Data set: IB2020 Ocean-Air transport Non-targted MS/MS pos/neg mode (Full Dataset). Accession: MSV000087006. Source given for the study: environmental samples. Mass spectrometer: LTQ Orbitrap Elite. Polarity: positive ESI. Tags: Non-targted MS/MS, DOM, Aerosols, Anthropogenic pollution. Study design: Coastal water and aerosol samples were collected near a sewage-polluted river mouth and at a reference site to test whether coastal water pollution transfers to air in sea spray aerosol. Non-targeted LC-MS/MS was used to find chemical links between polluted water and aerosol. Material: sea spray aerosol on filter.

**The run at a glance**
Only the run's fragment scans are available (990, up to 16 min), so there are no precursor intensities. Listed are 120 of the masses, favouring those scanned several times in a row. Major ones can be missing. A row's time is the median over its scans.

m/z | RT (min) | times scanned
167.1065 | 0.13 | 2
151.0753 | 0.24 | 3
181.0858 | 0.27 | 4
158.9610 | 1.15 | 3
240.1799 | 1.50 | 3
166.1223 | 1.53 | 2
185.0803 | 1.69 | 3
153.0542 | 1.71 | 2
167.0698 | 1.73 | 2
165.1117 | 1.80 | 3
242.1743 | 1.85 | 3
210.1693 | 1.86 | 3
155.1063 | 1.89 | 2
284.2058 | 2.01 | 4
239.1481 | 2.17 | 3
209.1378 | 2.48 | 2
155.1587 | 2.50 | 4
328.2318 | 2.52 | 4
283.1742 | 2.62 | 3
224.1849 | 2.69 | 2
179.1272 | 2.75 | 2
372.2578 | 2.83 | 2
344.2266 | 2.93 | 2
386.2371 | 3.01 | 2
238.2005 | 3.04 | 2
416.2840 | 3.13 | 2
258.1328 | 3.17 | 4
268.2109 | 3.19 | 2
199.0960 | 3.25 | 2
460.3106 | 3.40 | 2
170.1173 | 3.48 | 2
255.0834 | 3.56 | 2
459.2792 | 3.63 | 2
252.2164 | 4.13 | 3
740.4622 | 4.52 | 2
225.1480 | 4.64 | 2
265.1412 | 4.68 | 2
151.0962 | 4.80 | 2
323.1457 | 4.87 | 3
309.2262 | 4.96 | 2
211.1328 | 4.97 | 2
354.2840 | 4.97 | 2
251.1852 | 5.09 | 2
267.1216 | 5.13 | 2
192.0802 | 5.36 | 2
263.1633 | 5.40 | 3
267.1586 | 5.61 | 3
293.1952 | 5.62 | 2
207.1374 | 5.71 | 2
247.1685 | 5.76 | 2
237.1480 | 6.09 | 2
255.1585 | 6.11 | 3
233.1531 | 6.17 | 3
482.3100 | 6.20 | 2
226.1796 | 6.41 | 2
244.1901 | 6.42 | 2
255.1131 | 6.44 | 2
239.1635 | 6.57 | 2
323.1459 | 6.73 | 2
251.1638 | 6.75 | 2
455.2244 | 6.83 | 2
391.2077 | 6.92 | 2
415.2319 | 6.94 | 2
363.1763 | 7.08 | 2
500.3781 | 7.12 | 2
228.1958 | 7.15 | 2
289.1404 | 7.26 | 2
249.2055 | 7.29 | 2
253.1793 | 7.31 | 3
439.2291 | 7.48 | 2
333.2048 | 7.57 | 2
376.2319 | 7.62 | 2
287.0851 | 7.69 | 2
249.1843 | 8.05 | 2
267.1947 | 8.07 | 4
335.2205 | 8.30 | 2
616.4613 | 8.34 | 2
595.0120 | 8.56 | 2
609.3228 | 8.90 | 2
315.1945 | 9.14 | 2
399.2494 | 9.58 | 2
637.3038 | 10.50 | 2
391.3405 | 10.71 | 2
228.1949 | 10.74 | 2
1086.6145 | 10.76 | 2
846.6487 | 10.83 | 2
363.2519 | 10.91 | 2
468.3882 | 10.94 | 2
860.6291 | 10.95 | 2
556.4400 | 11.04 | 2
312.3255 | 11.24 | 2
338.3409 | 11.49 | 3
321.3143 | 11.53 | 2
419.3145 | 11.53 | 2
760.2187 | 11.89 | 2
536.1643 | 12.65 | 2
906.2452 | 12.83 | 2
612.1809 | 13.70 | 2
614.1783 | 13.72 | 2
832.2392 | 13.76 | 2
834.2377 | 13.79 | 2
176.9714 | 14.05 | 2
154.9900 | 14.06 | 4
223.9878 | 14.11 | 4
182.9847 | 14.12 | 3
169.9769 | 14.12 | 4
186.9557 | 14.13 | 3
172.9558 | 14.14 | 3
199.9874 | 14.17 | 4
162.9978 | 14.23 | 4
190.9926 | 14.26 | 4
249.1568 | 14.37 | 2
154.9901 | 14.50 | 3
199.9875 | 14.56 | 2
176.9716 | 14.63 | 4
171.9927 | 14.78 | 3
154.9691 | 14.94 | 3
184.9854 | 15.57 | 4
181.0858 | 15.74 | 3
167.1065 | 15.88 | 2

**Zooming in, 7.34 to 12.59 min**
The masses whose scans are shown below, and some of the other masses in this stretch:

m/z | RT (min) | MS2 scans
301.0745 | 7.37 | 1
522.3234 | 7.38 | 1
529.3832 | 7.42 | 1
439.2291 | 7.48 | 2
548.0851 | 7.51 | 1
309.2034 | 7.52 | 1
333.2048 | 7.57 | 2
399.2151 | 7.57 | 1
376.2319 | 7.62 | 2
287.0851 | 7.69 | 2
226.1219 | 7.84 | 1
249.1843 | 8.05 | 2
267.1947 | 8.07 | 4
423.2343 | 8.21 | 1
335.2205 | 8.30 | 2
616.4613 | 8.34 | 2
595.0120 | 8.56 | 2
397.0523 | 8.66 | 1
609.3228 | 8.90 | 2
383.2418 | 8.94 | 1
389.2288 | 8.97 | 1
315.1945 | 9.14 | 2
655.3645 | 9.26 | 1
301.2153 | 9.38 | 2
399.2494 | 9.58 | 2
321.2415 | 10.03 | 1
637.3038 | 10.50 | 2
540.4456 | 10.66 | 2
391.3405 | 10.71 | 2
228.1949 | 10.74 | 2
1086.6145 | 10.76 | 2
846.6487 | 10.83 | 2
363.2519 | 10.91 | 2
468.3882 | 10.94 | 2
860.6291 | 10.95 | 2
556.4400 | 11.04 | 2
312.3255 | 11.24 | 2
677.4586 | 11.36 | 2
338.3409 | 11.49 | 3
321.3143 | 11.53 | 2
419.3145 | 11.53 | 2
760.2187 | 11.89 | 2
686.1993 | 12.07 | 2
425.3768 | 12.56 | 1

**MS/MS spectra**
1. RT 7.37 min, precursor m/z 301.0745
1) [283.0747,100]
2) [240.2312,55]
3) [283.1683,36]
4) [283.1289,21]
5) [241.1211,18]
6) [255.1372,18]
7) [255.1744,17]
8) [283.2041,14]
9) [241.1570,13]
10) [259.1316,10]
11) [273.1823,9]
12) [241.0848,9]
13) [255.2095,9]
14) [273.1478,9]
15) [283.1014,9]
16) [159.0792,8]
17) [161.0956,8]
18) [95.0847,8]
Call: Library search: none. No formula scored well. Small ions: 95.0847 C7H11+.

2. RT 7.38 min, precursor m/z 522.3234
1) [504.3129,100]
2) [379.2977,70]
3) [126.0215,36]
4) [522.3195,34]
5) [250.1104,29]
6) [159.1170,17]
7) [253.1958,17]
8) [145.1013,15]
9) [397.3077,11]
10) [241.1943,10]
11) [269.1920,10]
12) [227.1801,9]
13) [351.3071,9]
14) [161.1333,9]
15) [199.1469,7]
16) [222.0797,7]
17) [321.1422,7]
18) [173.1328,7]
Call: C29H48NO5S+; most likely C29H51NO7S as [M+H-2H2O]+. No structure assigned. (p = 0.84). Class: Steroids and steroid derivatives.
Chance of each structure for C29H51NO7S [M+H-2H2O]+: CC(CCCC(C)C1CCC2C3C(O)CC4CC(O)CCC4(C)C3CC(O)C12C)C(=O)NCCS(=O)(=O)O: 45%; other: 55%
Fragment ions: m/z 126.0215 C2H8NO3S+; m/z 145.1013 C11H13+; m/z 159.1170 C12H15+; m/z 173.1328 C13H17+; m/z 199.1469 C15H19+; m/z 241.1943 C18H25+; m/z 250.1104 C10H20NO4S+; m/z 269.1920 C16H29OS+; m/z 351.3071 C23H43S+; m/z 379.2977 C27H39O+; m/z 397.3077 C27H41O2+; m/z 504.3129 C29H46NO4S+ (loss of H2O); m/z 522.3195 precursor

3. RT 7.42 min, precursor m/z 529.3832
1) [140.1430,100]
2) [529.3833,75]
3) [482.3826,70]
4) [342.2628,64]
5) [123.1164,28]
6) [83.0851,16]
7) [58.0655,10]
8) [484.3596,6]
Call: Tentative composition C28H53N2O7+. (p = 0.58).
Fragment ions: m/z 58.0655 C3H8N+; m/z 83.0851 C6H11+; m/z 123.1164 C9H15+; m/z 140.1430 C9H18N+; m/z 342.2628 C19H36NO4+; m/z 529.3833 precursor

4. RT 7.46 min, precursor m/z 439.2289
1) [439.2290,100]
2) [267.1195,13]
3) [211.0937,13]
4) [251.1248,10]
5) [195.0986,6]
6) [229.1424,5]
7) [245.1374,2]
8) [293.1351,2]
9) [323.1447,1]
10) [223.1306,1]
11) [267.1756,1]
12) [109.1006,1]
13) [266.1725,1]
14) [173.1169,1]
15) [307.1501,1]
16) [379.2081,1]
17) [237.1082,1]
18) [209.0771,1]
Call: Tentative composition C21H36NaO8+.
Fragment ions: m/z 109.1006 C8H13+; m/z 173.1169 C9H17O3+; m/z 195.0986 C9H16NaO3+; m/z 209.0771 C9H14NaO4+; m/z 211.0937 C9H16NaO4+; m/z 223.1306 C11H20NaO3+; m/z 229.1424 C12H21O4+; m/z 237.1082 C11H18NaO4+; m/z 245.1374 C12H21O5+; m/z 251.1248 C12H20NaO4+; m/z 267.1195 C12H20NaO5+; m/z 293.1351 C14H22NaO5+; m/z 307.1501 C15H24NaO5+; m/z 323.1447 C15H24NaO6+; m/z 379.2081 C19H32NaO6+ (loss of C2H4O2); m/z 439.2290 precursor

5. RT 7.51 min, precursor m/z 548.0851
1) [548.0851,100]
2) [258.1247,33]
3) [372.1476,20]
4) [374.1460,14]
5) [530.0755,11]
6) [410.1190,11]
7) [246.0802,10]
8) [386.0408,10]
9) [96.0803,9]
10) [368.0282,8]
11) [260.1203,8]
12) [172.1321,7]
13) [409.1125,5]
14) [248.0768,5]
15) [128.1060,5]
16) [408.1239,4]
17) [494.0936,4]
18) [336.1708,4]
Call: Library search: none. No formula scored well. Small ions: 172.1321 C9H18NO2+, 96.0803 C6H10N+.

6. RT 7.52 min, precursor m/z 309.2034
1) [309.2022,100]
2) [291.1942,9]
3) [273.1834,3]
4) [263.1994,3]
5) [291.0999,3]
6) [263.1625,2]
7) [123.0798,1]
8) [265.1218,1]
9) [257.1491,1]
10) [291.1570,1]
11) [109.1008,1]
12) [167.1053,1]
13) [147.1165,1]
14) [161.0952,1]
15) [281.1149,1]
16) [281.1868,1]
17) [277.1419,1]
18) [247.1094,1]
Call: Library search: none. No formula scored well. Mass differences fit C2H6O to 263.1625. Small ions: 161.0952 C11H13O+, 109.1008 C8H13+.

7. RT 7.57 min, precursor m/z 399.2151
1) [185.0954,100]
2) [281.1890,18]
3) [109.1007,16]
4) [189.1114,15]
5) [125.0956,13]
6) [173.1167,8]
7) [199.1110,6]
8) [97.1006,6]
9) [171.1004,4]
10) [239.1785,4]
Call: Ion formula C24H31O5+; adduct and structure open. (p = 0.97).
Fragment ions: m/z 97.1006 C7H13+; m/z 109.1007 C8H13+; m/z 125.0956 C8H13O+; m/z 171.1004 C9H15O3+; m/z 173.1167 C9H17O3+; m/z 185.0954 C13H13O+; m/z 189.1114 C9H17O4+; m/z 199.1110 C14H15O+; m/z 239.1785 C18H23+; m/z 281.1890 C20H25O+

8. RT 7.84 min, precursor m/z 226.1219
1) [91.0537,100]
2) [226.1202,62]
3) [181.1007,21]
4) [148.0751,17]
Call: C15H16NO+; most likely C15H15NO as [M+H]+. No structure assigned. (p = 0.99).
Chance of each structure for C15H15NO [M+H]+: N,N-dibenzylformamide, O=CN(Cc1ccccc1)Cc1ccccc1: 35%; N-Benzyl-2-phenylacetamide, O=C(Cc1ccccc1)NCc1ccccc1: 12%; other: 53%
Fragment ions: m/z 91.0537 C7H7+; m/z 148.0751 C9H10NO+ (loss of C6H6); m/z 181.1007 C14H13+ (loss of CH3NO); m/z 226.1202 precursor

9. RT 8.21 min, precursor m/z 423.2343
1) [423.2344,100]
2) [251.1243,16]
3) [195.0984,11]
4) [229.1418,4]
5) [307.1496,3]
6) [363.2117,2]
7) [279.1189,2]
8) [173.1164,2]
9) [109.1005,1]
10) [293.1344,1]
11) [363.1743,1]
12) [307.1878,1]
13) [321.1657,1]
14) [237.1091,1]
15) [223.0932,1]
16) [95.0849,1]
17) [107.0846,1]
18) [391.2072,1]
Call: C21H36NaO7+; most likely C21H36O7 as [M+Na]+. No structure assigned. (p = 0.93).
Fragment ions: m/z 95.0849 C7H11+; m/z 107.0846 C8H11+; m/z 109.1005 C8H13+; m/z 173.1164 C9H17O3+; m/z 195.0984 C9H16NaO3+; m/z 223.0932 C10H16NaO4+; m/z 229.1418 C12H21O4+; m/z 237.1091 C11H18NaO4+; m/z 251.1243 C12H20NaO4+; m/z 279.1189 C13H20NaO5+; m/z 293.1344 C14H22NaO5+; m/z 307.1496 C15H24NaO5+; m/z 307.1878 C16H28NaO4+; m/z 321.1657 C16H26NaO5+; m/z 391.2072 C20H32NaO6+ (loss of CH4O); m/z 423.2344 precursor

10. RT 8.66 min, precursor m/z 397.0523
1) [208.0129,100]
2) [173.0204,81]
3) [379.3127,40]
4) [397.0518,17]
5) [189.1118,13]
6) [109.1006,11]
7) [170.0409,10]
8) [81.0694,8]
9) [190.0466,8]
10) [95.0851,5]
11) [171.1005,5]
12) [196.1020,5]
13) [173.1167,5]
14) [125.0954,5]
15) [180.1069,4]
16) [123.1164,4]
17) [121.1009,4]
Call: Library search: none. No formula scored well. Small ions: 171.1005 C9H15O3+, 109.1006 C8H13+, 95.0851 C7H11+, 81.0694 C6H9+.

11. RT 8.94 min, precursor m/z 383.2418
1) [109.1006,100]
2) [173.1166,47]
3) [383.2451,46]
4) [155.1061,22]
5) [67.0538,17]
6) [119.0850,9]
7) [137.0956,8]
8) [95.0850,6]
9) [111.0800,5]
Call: Tentative composition C21H35O6+. Another ion of the same compound would help confirm this. (p = 0.78).
Fragment ions: m/z 67.0538 C5H7+; m/z 95.0850 C7H11+; m/z 109.1006 C8H13+; m/z 111.0800 C7H11O+; m/z 119.0850 C9H11+; m/z 137.0956 C9H13O+; m/z 155.1061 C9H15O2+; m/z 173.1166 C9H17O3+; m/z 383.2451 precursor

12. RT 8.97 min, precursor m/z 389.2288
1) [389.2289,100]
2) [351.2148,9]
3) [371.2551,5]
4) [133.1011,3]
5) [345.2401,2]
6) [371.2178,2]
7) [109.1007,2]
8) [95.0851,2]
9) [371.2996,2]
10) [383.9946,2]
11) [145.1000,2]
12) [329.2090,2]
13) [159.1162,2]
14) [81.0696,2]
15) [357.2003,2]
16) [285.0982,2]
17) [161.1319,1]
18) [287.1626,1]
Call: C21H34NaO5+; most likely C21H34O5 as [M+Na]+. No structure assigned. (p = 0.92).
Fragment ions: m/z 81.0696 C6H9+; m/z 95.0851 C7H11+; m/z 109.1007 C8H13+; m/z 133.1011 C10H13+; m/z 145.1000 C11H13+; m/z 159.1162 C12H15+; m/z 161.1319 C12H17+; m/z 287.1626 C18H23O3+; m/z 329.2090 C21H29O3+; m/z 351.2148 C20H31O5+ (loss of CH3Na); m/z 371.2178 C21H32NaO4+ (loss of H2O); m/z 389.2289 precursor

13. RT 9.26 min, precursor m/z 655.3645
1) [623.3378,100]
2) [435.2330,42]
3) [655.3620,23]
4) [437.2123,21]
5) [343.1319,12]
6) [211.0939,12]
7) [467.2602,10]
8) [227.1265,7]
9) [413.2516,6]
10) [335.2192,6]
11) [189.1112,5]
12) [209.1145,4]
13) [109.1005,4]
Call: C32H56NaO12+; most likely C32H56O12 as [M+Na]+. No structure assigned. (p = 0.96).
Fragment ions: m/z 109.1005 C8H13+; m/z 189.1112 C9H17O4+; m/z 209.1145 C10H18NaO3+; m/z 211.0939 C9H16NaO4+; m/z 227.1265 C12H19O4+; m/z 343.1319 C23H19O3+; m/z 413.2516 C22H37O7+; m/z 435.2330 C22H36NaO7+; m/z 437.2123 C21H34NaO8+; m/z 467.2602 C23H40NaO8+; m/z 623.3378 C31H52NaO11+ (loss of CH4O); m/z 655.3620 precursor

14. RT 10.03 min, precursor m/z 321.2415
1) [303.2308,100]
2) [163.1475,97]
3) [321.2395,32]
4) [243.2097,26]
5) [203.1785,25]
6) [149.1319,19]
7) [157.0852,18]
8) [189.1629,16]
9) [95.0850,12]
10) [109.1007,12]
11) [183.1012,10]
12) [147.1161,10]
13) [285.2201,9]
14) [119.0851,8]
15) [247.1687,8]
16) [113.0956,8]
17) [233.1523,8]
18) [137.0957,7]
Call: C20H33O3+; most likely C20H32O3 as [M+H]+. No structure assigned. (p = 0.93).
Chance of each structure for C20H32O3 [M+H]+: Grindelic acid, CC1=CCC2C(C)(C)CCCC2(C)C12CCC(C)(CC(=O)O)O2: 39%; other: 61%
Fragment ions: m/z 95.0850 C7H11+; m/z 109.1007 C8H13+; m/z 113.0956 C7H13O+; m/z 119.0851 C9H11+; m/z 137.0957 C9H13O+; m/z 147.1161 C11H15+; m/z 149.1319 C11H17+; m/z 157.0852 C8H13O3+; m/z 163.1475 C12H19+; m/z 183.1012 C10H15O3+; m/z 189.1629 C14H21+; m/z 203.1785 C15H23+; m/z 233.1523 C15H21O2+ (loss of C5H12O); m/z 243.2097 C18H27+ (loss of C2H6O3); m/z 247.1687 C16H23O2+ (loss of C4H10O); m/z 285.2201 C20H29O+ (loss of 2 H2O); m/z 303.2308 C20H31O2+ (loss of H2O); m/z 321.2395 precursor

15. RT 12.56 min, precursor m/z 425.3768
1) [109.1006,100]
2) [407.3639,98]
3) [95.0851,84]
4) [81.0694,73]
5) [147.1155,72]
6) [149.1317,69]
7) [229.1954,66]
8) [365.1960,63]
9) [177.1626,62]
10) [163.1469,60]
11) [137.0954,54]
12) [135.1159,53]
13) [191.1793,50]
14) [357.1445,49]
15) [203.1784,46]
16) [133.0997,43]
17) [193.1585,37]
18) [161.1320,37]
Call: Ion formula C30H49O+; adduct and structure open. (p = 1.00).
Chance of each structure for C30H48O [M+H]+: Lupenone, C=C(C)C1CCC2(C)CCC3(C)C(CCC4C5(C)CCC(=O)C(C)(C)C5CCC43C)C12: 19%; CC1=CCCC2C1(C)CCC1C2(C=O)CCC2(C)C3CCC(C(C)C)C3(C)CCC12C: 3%; other: 78%
Fragment ions: m/z 81.0694 C6H9+; m/z 95.0851 C7H11+; m/z 109.1006 C8H13+; m/z 133.0997 C10H13+; m/z 135.1159 C10H15+; m/z 137.0954 C9H13O+; m/z 147.1155 C11H15+; m/z 149.1317 C11H17+; m/z 161.1320 C12H17+; m/z 163.1469 C12H19+; m/z 177.1626 C13H21+; m/z 191.1793 C14H23+; m/z 193.1585 C13H21O+; m/z 203.1784 C15H23+

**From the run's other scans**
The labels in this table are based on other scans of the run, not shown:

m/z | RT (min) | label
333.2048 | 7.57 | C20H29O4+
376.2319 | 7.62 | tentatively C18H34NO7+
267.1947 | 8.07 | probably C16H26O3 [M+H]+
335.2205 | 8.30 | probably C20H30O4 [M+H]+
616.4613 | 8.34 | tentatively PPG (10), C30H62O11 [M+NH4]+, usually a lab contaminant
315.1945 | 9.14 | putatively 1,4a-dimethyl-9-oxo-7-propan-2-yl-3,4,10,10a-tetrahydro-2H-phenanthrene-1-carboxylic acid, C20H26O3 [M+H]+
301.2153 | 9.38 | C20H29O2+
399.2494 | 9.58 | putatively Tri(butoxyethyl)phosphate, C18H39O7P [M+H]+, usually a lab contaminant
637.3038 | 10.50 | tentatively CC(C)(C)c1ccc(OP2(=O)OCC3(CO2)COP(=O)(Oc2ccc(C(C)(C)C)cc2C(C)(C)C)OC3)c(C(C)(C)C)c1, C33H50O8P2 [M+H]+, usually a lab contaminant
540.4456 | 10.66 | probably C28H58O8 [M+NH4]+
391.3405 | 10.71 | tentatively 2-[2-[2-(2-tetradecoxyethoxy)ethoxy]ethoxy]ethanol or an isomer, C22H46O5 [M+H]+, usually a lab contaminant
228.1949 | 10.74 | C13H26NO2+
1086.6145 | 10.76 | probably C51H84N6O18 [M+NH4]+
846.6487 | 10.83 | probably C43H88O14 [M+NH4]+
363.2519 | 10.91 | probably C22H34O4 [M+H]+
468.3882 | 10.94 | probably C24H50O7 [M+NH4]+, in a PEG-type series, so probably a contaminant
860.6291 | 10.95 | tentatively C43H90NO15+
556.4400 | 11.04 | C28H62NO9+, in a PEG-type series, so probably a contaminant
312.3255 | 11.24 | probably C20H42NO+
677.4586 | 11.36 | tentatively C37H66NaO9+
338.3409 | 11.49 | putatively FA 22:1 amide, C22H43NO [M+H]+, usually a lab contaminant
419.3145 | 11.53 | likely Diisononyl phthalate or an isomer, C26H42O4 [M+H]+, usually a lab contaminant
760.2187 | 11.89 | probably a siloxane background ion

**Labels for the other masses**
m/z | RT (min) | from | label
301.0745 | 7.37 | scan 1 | unknown
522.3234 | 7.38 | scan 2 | probably C29H51NO7S [M+H-2H2O]+
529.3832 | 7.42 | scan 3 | tentatively C28H53N2O7+
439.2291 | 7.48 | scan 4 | tentatively C21H36NaO8+
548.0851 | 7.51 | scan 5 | unknown
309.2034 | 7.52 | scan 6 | unknown
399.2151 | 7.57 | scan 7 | C24H31O5+
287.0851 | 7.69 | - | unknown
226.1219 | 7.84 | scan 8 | probably C15H15NO [M+H]+
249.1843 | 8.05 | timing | probably [M+H-H2O]+ of the molecule that gives 267.1947 (C16H26O3)
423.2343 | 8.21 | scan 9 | probably C21H36O7 [M+Na]+
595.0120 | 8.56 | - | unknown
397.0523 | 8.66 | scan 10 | unknown
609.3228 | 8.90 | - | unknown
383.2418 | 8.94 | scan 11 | tentatively C21H35O6+
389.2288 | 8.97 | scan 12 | probably C21H34O5 [M+Na]+
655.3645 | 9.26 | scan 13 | probably C32H56O12 [M+Na]+
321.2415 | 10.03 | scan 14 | probably C20H32O3 [M+H]+
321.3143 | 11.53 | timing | probably [M+H-NH3]+ of the molecule that gives 338.3409 (putatively FA 22:1 amide), usually a lab contaminant
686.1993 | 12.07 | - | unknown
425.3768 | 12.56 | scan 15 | C30H49O+

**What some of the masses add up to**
- At 8.07 min, 2 masses probably come from one molecule, C16H26O3: 267.1947 [M+H]+ and 249.1843 [M+H-H2O]+.
- At 11.49 min, 2 masses probably come from one molecule, putatively FA 22:1 amide (C22H43NO), usually a lab contaminant: 338.3409 [M+H]+ and 321.3143 [M+H-NH3]+.